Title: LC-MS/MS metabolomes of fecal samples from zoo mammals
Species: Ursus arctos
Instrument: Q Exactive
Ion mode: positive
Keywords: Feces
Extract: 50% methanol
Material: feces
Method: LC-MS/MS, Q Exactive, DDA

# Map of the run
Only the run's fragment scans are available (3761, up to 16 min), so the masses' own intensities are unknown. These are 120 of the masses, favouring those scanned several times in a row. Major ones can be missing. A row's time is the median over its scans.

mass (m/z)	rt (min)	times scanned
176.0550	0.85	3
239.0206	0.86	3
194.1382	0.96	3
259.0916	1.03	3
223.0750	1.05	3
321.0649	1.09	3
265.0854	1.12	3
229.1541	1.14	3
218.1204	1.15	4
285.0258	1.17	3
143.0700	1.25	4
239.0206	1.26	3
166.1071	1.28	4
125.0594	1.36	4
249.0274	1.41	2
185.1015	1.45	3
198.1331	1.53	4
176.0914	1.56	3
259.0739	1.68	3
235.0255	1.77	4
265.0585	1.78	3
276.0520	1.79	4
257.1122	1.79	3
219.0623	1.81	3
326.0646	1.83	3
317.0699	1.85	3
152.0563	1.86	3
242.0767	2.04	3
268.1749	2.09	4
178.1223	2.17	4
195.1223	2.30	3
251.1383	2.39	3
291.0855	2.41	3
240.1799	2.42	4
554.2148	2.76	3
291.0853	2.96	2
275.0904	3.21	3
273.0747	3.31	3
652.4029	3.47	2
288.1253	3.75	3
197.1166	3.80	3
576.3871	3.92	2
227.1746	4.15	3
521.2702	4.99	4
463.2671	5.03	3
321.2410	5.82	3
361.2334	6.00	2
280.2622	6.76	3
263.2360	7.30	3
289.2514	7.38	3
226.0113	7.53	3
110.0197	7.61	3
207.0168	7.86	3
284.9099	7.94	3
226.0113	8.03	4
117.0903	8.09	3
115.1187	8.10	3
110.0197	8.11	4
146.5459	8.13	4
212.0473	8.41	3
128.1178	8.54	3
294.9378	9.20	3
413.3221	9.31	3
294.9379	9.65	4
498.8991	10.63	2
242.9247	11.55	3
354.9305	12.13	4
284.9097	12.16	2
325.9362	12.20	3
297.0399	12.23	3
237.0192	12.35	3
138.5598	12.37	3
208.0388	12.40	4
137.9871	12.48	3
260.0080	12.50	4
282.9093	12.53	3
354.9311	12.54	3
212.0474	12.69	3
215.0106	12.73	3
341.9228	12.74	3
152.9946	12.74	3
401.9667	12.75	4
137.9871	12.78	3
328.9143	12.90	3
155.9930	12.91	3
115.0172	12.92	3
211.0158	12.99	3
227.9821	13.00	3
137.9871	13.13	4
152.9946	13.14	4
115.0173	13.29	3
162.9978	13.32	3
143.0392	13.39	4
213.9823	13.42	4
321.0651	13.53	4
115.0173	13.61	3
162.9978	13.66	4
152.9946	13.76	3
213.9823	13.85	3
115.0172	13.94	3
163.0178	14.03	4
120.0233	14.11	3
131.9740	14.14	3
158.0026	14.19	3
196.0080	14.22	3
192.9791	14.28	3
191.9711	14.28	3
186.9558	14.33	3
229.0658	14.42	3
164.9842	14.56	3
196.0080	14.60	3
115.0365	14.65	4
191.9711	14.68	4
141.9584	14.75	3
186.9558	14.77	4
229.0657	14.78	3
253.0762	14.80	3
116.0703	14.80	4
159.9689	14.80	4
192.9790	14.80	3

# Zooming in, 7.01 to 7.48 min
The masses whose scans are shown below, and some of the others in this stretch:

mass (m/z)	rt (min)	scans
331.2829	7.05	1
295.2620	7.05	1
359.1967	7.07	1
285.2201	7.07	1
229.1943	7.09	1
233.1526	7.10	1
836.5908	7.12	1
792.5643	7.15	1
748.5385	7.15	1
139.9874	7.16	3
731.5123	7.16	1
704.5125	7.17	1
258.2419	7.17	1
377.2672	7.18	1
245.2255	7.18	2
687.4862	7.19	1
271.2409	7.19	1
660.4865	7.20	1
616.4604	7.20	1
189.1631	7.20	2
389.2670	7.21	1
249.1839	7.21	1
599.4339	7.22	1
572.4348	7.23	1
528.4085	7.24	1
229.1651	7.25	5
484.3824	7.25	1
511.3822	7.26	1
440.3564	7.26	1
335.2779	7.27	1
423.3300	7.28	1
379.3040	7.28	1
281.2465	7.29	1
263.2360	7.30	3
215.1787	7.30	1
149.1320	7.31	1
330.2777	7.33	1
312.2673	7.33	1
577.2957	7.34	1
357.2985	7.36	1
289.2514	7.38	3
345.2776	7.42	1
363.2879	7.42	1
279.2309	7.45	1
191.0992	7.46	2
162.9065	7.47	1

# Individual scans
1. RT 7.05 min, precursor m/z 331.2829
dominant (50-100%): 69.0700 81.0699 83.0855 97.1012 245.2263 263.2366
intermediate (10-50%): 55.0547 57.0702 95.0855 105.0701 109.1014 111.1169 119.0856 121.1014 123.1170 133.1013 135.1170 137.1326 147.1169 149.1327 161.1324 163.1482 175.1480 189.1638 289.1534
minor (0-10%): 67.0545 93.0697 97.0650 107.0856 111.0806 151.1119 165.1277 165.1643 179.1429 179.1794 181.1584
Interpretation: Likely formula C19H38O4 ([M+H]+, ion C19H39O4+). Estimated probability 0.98. Class: Fatty Acyls.
Peak formulas, by exact mass: 263.2366: C18H31O+; 245.2263: C18H29+; 181.1584: C12H21O+; 179.1794: C13H23+; 179.1429: C12H19O+; 175.1480: C13H19+; 165.1643: C12H21+; 165.1277: C11H17O+; 163.1482: C12H19+; 161.1324: C12H17+; 151.1119: C10H15O+; 149.1327: C11H17+; 147.1169: C11H15+; 137.1326: C10H17+; 135.1170: C10H15+; 133.1013: C10H13+; 123.1170: C9H15+; 121.1014: C9H13+; 119.0856: C9H11+; 111.1169: C8H15+; 111.0806: C7H11O+; 109.1014: C8H13+; 107.0856: C8H11+; 105.0701: C8H9+; 97.1012: C7H13+; 97.0650: C6H9O+; 95.0855: C7H11+; 93.0697: C7H9+; 83.0855: C6H11+; 81.0699: C6H9+; 69.0700: C5H9+; 67.0545: C5H7+; 57.0702: C4H9+; 55.0547: C4H7+
Chance of each structure for C19H38O4 [M+H]+: methyl 9,18-dihydroxyoctadecanoate, COC(=O)CCCCCCCC(O)CCCCCCCCCO 0.18; methyl 10,18-dihydroxyoctadecanoate, COC(=O)CCCCCCCCC(O)CCCCCCCCO 0.16; methyl 9,10-dihydroxyoctadecanoate, CCCCCCCCC(O)C(O)CCCCCCCC(=O)OC 0.04; something else 0.62

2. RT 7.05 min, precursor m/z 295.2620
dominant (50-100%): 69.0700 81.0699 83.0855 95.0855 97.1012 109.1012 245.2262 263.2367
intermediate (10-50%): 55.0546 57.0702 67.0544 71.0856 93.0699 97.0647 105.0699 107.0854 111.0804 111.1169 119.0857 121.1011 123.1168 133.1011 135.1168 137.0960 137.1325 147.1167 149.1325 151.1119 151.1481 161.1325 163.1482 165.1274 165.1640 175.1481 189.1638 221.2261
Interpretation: Elutes with scan 1, and together they fit one molecule, C19H38O4, as [M+H]+ there and [M+H-2H2O]+ here. The ion is then C19H35O2+.
Peak formulas, by exact mass: 263.2367: C18H31O+; 245.2262: C18H29+; 221.2261: C16H29+; 165.1640: C12H21+; 165.1274: C11H17O+; 163.1482: C12H19+; 161.1325: C12H17+; 151.1481: C11H19+; 151.1119: C10H15O+; 149.1325: C11H17+; 147.1167: C11H15+; 137.1325: C10H17+; 137.0960: C9H13O+; 135.1168: C10H15+; 133.1011: C10H13+; 123.1168: C9H15+; 121.1011: C9H13+; 119.0857: C9H11+; 111.1169: C8H15+; 111.0804: C7H11O+; 109.1012: C8H13+; 107.0854: C8H11+; 105.0699: C8H9+; 97.1012: C7H13+; 97.0647: C6H9O+; 95.0855: C7H11+; 93.0699: C7H9+; 83.0855: C6H11+; 81.0699: C6H9+; 71.0856: C5H11+; 69.0700: C5H9+; 67.0544: C5H7+; 57.0702: C4H9+; 55.0546: C4H7+

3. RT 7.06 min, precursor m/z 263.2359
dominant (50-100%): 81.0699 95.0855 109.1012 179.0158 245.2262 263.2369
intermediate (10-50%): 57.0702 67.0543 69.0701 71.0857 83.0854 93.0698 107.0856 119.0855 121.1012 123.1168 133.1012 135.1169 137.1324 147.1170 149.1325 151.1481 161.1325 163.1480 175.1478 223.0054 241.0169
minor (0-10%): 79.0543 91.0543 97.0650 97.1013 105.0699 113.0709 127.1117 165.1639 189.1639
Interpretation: Ion formula C18H31O+; adduct and structure open. Estimated probability 1.00. Class: Fatty Acyls. May be an in-source fragment.
Peak formulas, by exact mass: 263.2369: C18H31O+ (precursor); 245.2262: C18H29+; 189.1639: C14H21+; 175.1478: C13H19+; 165.1639: C12H21+; 163.1480: C12H19+; 161.1325: C12H17+; 151.1481: C11H19+; 149.1325: C11H17+; 147.1170: C11H15+; 137.1324: C10H17+; 135.1169: C10H15+; 133.1012: C10H13+; 127.1117: C8H15O+; 123.1168: C9H15+; 121.1012: C9H13+; 119.0855: C9H11+; 109.1012: C8H13+; 107.0856: C8H11+; 105.0699: C8H9+; 97.1013: C7H13+; 97.0650: C6H9O+; 95.0855: C7H11+; 93.0698: C7H9+; 91.0543: C7H7+; 83.0854: C6H11+; 81.0699: C6H9+; 79.0543: C6H7+; 71.0857: C5H11+; 69.0701: C5H9+; 67.0543: C5H7+; 57.0702: C4H9+

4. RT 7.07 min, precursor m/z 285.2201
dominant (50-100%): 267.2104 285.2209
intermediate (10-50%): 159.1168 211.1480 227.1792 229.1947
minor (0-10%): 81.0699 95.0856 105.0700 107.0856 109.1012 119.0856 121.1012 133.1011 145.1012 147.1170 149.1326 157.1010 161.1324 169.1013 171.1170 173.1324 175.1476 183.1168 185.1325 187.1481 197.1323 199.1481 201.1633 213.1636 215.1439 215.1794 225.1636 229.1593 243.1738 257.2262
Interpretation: Ion formula C20H29O+; adduct and structure open. Estimated probability 1.00.
Peak formulas, by exact mass: 285.2209: C20H29O+ (precursor); 267.2104: C20H27+; 257.2262: C19H29+; 243.1738: C17H23O+; 229.1947: C17H25+; 229.1593: C16H21O+; 227.1792: C17H23+; 225.1636: C17H21+; 215.1794: C16H23+; 215.1439: C15H19O+; 213.1636: C16H21+; 211.1480: C16H19+; 201.1633: C15H21+; 199.1481: C15H19+; 197.1323: C15H17+; 187.1481: C14H19+; 185.1325: C14H17+; 183.1168: C14H15+; 175.1476: C13H19+; 173.1324: C13H17+; 171.1170: C13H15+; 169.1013: C13H13+; 161.1324: C12H17+; 159.1168: C12H15+; 157.1010: C12H13+; 149.1326: C11H17+; 147.1170: C11H15+; 145.1012: C11H13+; 133.1011: C10H13+; 121.1012: C9H13+; 119.0856: C9H11+; 109.1012: C8H13+; 107.0856: C8H11+; 105.0700: C8H9+; 95.0856: C7H11+; 81.0699: C6H9+

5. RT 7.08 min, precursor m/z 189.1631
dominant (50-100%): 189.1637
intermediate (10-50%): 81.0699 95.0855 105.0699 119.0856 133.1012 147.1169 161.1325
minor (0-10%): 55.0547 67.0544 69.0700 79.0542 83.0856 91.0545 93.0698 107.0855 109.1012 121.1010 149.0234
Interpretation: Ion formula C14H21+; adduct and structure open. Estimated probability 1.00.
Peak formulas, by exact mass: 189.1637: C14H21+ (precursor); 161.1325: C12H17+; 147.1169: C11H15+; 133.1012: C10H13+; 121.1010: C9H13+; 119.0856: C9H11+; 109.1012: C8H13+; 107.0855: C8H11+; 105.0699: C8H9+; 95.0855: C7H11+; 93.0698: C7H9+; 91.0545: C7H7+; 83.0856: C6H11+; 81.0699: C6H9+; 55.0547: C4H7+

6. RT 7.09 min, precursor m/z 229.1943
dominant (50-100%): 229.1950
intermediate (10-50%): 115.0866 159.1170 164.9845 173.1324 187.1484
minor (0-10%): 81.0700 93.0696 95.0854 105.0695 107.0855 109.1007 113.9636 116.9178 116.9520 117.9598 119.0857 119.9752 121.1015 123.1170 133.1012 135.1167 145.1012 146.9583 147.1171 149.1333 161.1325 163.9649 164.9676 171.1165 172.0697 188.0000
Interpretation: Ion formula C17H25+; adduct and structure open. This ion alone may not settle the call. Estimated probability 0.95.
Peak formulas, by exact mass: 229.1950: C17H25+ (precursor); 187.1484: C14H19+; 173.1324: C13H17+; 171.1165: C13H15+; 161.1325: C12H17+; 159.1170: C12H15+; 149.1333: C11H17+; 147.1171: C11H15+; 145.1012: C11H13+; 135.1167: C10H15+; 133.1012: C10H13+; 123.1170: C9H15+; 121.1015: C9H13+; 119.0857: C9H11+; 109.1007: C8H13+; 107.0855: C8H11+; 105.0695: C8H9+; 95.0854: C7H11+; 93.0696: C7H9+; 81.0700: C6H9+

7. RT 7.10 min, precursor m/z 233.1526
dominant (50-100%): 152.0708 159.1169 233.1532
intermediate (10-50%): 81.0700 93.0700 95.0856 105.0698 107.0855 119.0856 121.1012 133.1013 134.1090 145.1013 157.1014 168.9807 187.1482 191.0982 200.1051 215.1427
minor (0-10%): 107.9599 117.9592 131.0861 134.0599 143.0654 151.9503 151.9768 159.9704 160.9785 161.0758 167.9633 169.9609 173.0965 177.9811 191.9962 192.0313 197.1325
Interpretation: Ion formula C15H21O2+; adduct and structure open. Estimated probability 0.99.
Peak formulas, by exact mass: 233.1532: C15H21O2+ (precursor); 215.1427: C15H19O+; 197.1325: C15H17+; 187.1482: C14H19+; 173.0965: C12H13O+; 159.1169: C12H15+; 157.1014: C12H13+; 145.1013: C11H13+; 134.1090: C10H14+•; 133.1013: C10H13+; 131.0861: C10H11+; 121.1012: C9H13+; 119.0856: C9H11+; 107.0855: C8H11+; 105.0698: C8H9+; 95.0856: C7H11+; 93.0700: C7H9+; 81.0700: C6H9+

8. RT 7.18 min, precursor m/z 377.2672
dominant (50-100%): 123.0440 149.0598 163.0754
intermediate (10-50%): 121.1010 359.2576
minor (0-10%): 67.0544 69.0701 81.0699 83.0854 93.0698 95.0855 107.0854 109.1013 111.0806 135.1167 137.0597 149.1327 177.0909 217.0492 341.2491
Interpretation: Ion formula C23H37O4+; adduct and structure open. Estimated probability 0.99.
Peak formulas, by exact mass: 359.2576: C23H35O3+; 177.0909: C11H13O2+; 163.0754: C10H11O2+; 149.1327: C11H17+; 149.0598: C9H9O2+; 135.1167: C10H15+; 123.0440: C7H7O2+; 121.1010: C9H13+; 111.0806: C7H11O+; 107.0854: C8H11+; 95.0855: C7H11+; 83.0854: C6H11+; 81.0699: C6H9+

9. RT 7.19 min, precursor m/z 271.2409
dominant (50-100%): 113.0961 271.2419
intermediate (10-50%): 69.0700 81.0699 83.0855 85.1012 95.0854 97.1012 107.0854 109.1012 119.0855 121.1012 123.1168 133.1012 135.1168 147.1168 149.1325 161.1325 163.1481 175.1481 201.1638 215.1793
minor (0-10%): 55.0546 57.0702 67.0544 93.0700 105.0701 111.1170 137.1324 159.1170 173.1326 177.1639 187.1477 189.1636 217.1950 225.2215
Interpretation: Ion formula C20H31+; adduct and structure open. Estimated probability 1.00.
Peak formulas, by exact mass: 271.2419: C20H31+ (precursor); 217.1950: C16H25+; 215.1793: C16H23+; 201.1638: C15H21+; 189.1636: C14H21+; 187.1477: C14H19+; 177.1639: C13H21+; 175.1481: C13H19+; 173.1326: C13H17+; 163.1481: C12H19+; 161.1325: C12H17+; 159.1170: C12H15+; 149.1325: C11H17+; 147.1168: C11H15+; 137.1324: C10H17+; 135.1168: C10H15+; 133.1012: C10H13+; 123.1168: C9H15+; 121.1012: C9H13+; 119.0855: C9H11+; 111.1170: C8H15+; 109.1012: C8H13+; 107.0854: C8H11+; 105.0701: C8H9+; 97.1012: C7H13+; 95.0854: C7H11+; 93.0700: C7H9+; 85.1012: C6H13+; 83.0855: C6H11+; 81.0699: C6H9+; 69.0700: C5H9+; 67.0544: C5H7+; 57.0702: C4H9+; 55.0546: C4H7+

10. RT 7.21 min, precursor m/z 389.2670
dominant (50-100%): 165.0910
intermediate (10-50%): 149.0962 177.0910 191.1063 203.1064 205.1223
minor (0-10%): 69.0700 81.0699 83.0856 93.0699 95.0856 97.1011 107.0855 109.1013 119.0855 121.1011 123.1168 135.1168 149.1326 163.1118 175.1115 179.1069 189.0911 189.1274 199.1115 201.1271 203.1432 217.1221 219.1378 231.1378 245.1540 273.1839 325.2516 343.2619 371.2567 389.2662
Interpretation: Ion formula C24H37O4+; adduct and structure open. Estimated probability 1.00. Class: Prenol lipids.
Peak formulas, by exact mass: 389.2662: C24H37O4+ (precursor); 371.2567: C24H35O3+; 231.1378: C15H19O2+; 217.1221: C14H17O2+; 205.1223: C13H17O2+; 203.1064: C13H15O2+; 199.1115: C14H15O+; 191.1063: C12H15O2+; 177.0910: C11H13O2+; 175.1115: C12H15O+; 165.0910: C10H13O2+; 163.1118: C11H15O+; 149.1326: C11H17+; 149.0962: C10H13O+; 135.1168: C10H15+; 121.1011: C9H13+; 109.1013: C8H13+; 107.0855: C8H11+; 97.1011: C7H13+; 95.0856: C7H11+; 83.0856: C6H11+; 81.0699: C6H9+; 69.0700: C5H9+

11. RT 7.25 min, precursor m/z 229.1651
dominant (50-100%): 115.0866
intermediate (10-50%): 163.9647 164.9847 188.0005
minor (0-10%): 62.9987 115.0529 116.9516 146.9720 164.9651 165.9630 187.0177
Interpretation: Ion formula C10H21N4O2+; adduct and structure open. Estimated probability 0.99.
Peak formulas, by exact mass: 115.0866: C5H11N2O+

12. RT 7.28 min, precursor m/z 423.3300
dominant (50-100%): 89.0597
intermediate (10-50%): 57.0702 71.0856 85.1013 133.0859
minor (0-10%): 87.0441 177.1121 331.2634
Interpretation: Tentatively CCCCCCCCCCOCCOCCOCCOCCOCCOCCO or a related isomer (C22H46O7, [M+H]+). Estimated probability 0.60. Class: Organooxygen compounds.
Peak formulas, by exact mass: 177.1121: C8H17O4+; 133.0859: C6H13O3+; 89.0597: C4H9O2+; 85.1013: C6H13+; 71.0856: C5H11+; 57.0702: C4H9+

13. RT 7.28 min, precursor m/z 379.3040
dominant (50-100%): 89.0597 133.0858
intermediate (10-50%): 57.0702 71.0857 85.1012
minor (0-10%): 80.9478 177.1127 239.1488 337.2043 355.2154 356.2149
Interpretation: Tentatively 2-[2-[2-[2-(2-decoxyethoxy)ethoxy]ethoxy]ethoxy]ethanol, CCCCCCCCCCOCCOCCOCCOCCOCCO or a related isomer (C20H42O6, [M+H]+). Estimated probability 0.61. Class: Organooxygen compounds.
Peak formulas, by exact mass: 239.1488: C10H23O6+; 177.1127: C8H17O4+; 133.0858: C6H13O3+; 89.0597: C4H9O2+; 85.1012: C6H13+; 71.0857: C5H11+; 57.0702: C4H9+

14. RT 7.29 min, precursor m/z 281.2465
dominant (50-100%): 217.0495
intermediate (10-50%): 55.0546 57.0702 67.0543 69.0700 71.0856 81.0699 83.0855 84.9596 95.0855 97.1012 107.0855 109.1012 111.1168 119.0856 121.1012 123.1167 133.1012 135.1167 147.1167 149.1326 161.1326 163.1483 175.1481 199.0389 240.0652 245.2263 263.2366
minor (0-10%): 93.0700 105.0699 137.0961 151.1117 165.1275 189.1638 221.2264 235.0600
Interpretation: Ion formula C18H33O2+; adduct and structure open. Estimated probability 1.00.
Peak formulas, by exact mass: 263.2366: C18H31O+; 245.2263: C18H29+; 221.2264: C16H29+; 165.1275: C11H17O+; 163.1483: C12H19+; 151.1117: C10H15O+; 149.1326: C11H17+; 147.1167: C11H15+; 137.0961: C9H13O+; 135.1167: C10H15+; 133.1012: C10H13+; 123.1167: C9H15+; 121.1012: C9H13+; 119.0856: C9H11+; 111.1168: C8H15+; 109.1012: C8H13+; 107.0855: C8H11+; 105.0699: C8H9+; 97.1012: C7H13+; 95.0855: C7H11+; 93.0700: C7H9+; 83.0855: C6H11+; 81.0699: C6H9+; 71.0856: C5H11+; 69.0700: C5H9+; 67.0543: C5H7+; 57.0702: C4H9+; 55.0546: C4H7+

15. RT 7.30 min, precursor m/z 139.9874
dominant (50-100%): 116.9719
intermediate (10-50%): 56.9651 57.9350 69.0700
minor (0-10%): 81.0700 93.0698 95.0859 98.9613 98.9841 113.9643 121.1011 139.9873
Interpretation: Likely inorganic or metal-containing ion. Estimated probability 0.80.

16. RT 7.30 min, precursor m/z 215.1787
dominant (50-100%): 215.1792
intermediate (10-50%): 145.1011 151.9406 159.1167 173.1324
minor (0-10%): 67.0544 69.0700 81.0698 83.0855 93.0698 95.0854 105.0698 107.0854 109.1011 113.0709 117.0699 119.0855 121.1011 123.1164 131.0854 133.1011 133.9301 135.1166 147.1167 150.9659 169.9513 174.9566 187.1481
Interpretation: Ion formula C16H23+; adduct and structure open. Estimated probability 1.00.
Peak formulas, by exact mass: 215.1792: C16H23+ (precursor); 187.1481: C14H19+; 173.1324: C13H17+; 159.1167: C12H15+; 147.1167: C11H15+; 145.1011: C11H13+; 135.1166: C10H15+; 133.1011: C10H13+; 131.0854: C10H11+; 121.1011: C9H13+; 119.0855: C9H11+; 109.1011: C8H13+; 107.0854: C8H11+; 105.0698: C8H9+; 95.0854: C7H11+; 93.0698: C7H9+; 81.0698: C6H9+

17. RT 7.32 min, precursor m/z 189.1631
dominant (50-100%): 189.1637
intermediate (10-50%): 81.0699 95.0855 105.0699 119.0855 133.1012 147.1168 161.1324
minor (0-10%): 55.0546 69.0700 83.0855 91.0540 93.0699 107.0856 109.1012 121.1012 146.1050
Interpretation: Ion formula C14H21+; adduct and structure open. Estimated probability 1.00.
Peak formulas, by exact mass: 189.1637: C14H21+ (precursor); 161.1324: C12H17+; 147.1168: C11H15+; 133.1012: C10H13+; 121.1012: C9H13+; 119.0855: C9H11+; 109.1012: C8H13+; 107.0856: C8H11+; 105.0699: C8H9+; 95.0855: C7H11+; 93.0699: C7H9+; 91.0540: C7H7+; 83.0855: C6H11+; 81.0699: C6H9+; 69.0700: C5H9+

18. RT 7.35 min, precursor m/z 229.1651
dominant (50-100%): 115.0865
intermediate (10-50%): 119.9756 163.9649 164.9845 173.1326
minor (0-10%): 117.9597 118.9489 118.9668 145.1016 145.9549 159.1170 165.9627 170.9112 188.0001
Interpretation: Ion formula C10H21N4O2+; adduct and structure open. Estimated probability 0.99.
Peak formulas, by exact mass: 115.0865: C5H11N2O+

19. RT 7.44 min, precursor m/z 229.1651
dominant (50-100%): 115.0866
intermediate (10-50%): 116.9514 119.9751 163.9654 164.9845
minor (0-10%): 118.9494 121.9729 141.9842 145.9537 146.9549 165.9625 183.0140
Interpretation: Ion formula C10H21N4O2+; adduct and structure open. Estimated probability 0.99.
Peak formulas, by exact mass: 115.0866: C5H11N2O+

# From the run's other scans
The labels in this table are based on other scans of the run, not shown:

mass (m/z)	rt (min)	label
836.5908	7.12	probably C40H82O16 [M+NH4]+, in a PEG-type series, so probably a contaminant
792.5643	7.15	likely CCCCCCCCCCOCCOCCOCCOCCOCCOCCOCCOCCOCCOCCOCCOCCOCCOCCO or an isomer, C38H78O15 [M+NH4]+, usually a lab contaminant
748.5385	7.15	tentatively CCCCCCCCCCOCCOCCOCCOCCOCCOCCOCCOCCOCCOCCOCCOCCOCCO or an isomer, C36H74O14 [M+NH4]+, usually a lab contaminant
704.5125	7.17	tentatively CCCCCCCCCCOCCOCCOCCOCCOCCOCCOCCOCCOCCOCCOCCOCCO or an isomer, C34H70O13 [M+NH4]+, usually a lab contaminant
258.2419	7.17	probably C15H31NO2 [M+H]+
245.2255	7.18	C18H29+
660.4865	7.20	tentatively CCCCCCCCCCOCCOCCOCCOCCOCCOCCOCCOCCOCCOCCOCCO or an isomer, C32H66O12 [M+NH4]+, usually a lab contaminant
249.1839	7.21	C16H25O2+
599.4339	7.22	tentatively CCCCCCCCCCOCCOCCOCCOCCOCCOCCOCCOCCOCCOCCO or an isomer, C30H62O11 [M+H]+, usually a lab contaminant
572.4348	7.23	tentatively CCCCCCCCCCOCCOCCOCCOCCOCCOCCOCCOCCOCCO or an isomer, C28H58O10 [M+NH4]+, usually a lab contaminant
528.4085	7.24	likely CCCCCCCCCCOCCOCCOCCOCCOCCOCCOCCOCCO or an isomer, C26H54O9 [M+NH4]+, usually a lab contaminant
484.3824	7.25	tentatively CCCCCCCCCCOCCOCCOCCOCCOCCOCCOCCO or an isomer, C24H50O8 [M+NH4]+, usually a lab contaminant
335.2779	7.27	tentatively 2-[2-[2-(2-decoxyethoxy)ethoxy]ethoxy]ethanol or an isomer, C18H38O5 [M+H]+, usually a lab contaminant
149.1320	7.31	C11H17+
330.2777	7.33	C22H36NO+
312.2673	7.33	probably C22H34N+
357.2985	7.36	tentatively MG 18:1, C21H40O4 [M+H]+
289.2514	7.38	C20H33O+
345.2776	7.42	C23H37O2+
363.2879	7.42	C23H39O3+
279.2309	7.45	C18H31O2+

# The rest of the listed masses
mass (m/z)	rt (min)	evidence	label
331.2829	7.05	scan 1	probably C19H38O4 [M+H]+
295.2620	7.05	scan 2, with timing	probably [M+H-2H2O]+ of the molecule that gives 331.2829 (C19H38O4)
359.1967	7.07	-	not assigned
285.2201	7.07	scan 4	C20H29O+
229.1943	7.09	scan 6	probably C17H25+
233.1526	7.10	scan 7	C15H21O2+
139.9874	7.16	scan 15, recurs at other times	probably an inorganic or metal-containing ion (perhaps background, or a peak's tail)
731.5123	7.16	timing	probably [M+H]+ of the molecule that gives 748.5385 (C36H74O14), usually a lab contaminant
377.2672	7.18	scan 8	C23H37O4+
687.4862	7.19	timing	probably [M+H]+ of the molecule that gives 704.5125 (C34H70O13), usually a lab contaminant
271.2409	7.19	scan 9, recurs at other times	C20H31+ (perhaps background, or a peak's tail)
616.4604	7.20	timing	probably [M+NH4]+ of the molecule that gives 599.4339 (tentatively CCCCCCCCCCOCCOCCOCCOCCOCCOCCOCCOCCOCCOCCO or an isomer), usually a lab contaminant
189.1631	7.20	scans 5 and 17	C14H21+
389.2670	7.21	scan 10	C24H37O4+
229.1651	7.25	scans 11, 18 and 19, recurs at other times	C10H21N4O2+ (perhaps background, or a peak's tail)
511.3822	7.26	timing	probably [M+H]+ of the molecule that gives 528.4085 (likely CCCCCCCCCCOCCOCCOCCOCCOCCOCCOCCOCCO or an isomer), usually a lab contaminant
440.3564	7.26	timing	probably [M+NH4]+ of the molecule that gives 423.3300 (tentatively CCCCCCCCCCOCCOCCOCCOCCOCCOCCO or an isomer), usually a lab contaminant
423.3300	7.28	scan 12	tentatively CCCCCCCCCCOCCOCCOCCOCCOCCOCCO or an isomer, C22H46O7 [M+H]+, usually a lab contaminant
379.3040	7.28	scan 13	tentatively 2-[2-[2-[2-(2-decoxyethoxy)ethoxy]ethoxy]ethoxy]ethanol or an isomer, C20H42O6 [M+H]+, usually a lab contaminant
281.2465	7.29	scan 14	C18H33O2+
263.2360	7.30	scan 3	C18H31O+
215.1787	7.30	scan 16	C16H23+
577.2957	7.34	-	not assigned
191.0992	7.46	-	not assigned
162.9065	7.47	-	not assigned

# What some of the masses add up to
- At 7.05 min, 2 masses probably come from one molecule, C19H38O4: 331.2829 [M+H]+ and 295.2620 [M+H-2H2O]+.
- At 7.15 min, 2 masses probably come from one molecule, tentatively CCCCCCCCCCOCCOCCOCCOCCOCCOCCOCCOCCOCCOCCOCCOCCOCCO or an isomer (C36H74O14), usually a lab contaminant: 748.5385 [M+NH4]+ and 731.5123 [M+H]+.
- At 7.17 min, 2 masses probably come from one molecule, tentatively CCCCCCCCCCOCCOCCOCCOCCOCCOCCOCCOCCOCCOCCOCCOCCO or an isomer (C34H70O13), usually a lab contaminant: 704.5125 [M+NH4]+ and 687.4862 [M+H]+.
- At 7.22 min, 2 masses probably come from one molecule, tentatively CCCCCCCCCCOCCOCCOCCOCCOCCOCCOCCOCCOCCOCCO or an isomer (C30H62O11), usually a lab contaminant: 599.4339 [M+H]+ and 616.4604 [M+NH4]+.
- At 7.24 min, 2 masses probably come from one molecule, likely CCCCCCCCCCOCCOCCOCCOCCOCCOCCOCCOCCO or an isomer (C26H54O9), usually a lab contaminant: 528.4085 [M+NH4]+ and 511.3822 [M+H]+.
- At 7.28 min, 2 masses probably come from one molecule, tentatively CCCCCCCCCCOCCOCCOCCOCCOCCOCCO or an isomer (C22H46O7), usually a lab contaminant: 423.3300 [M+H]+ and 440.3564 [M+NH4]+.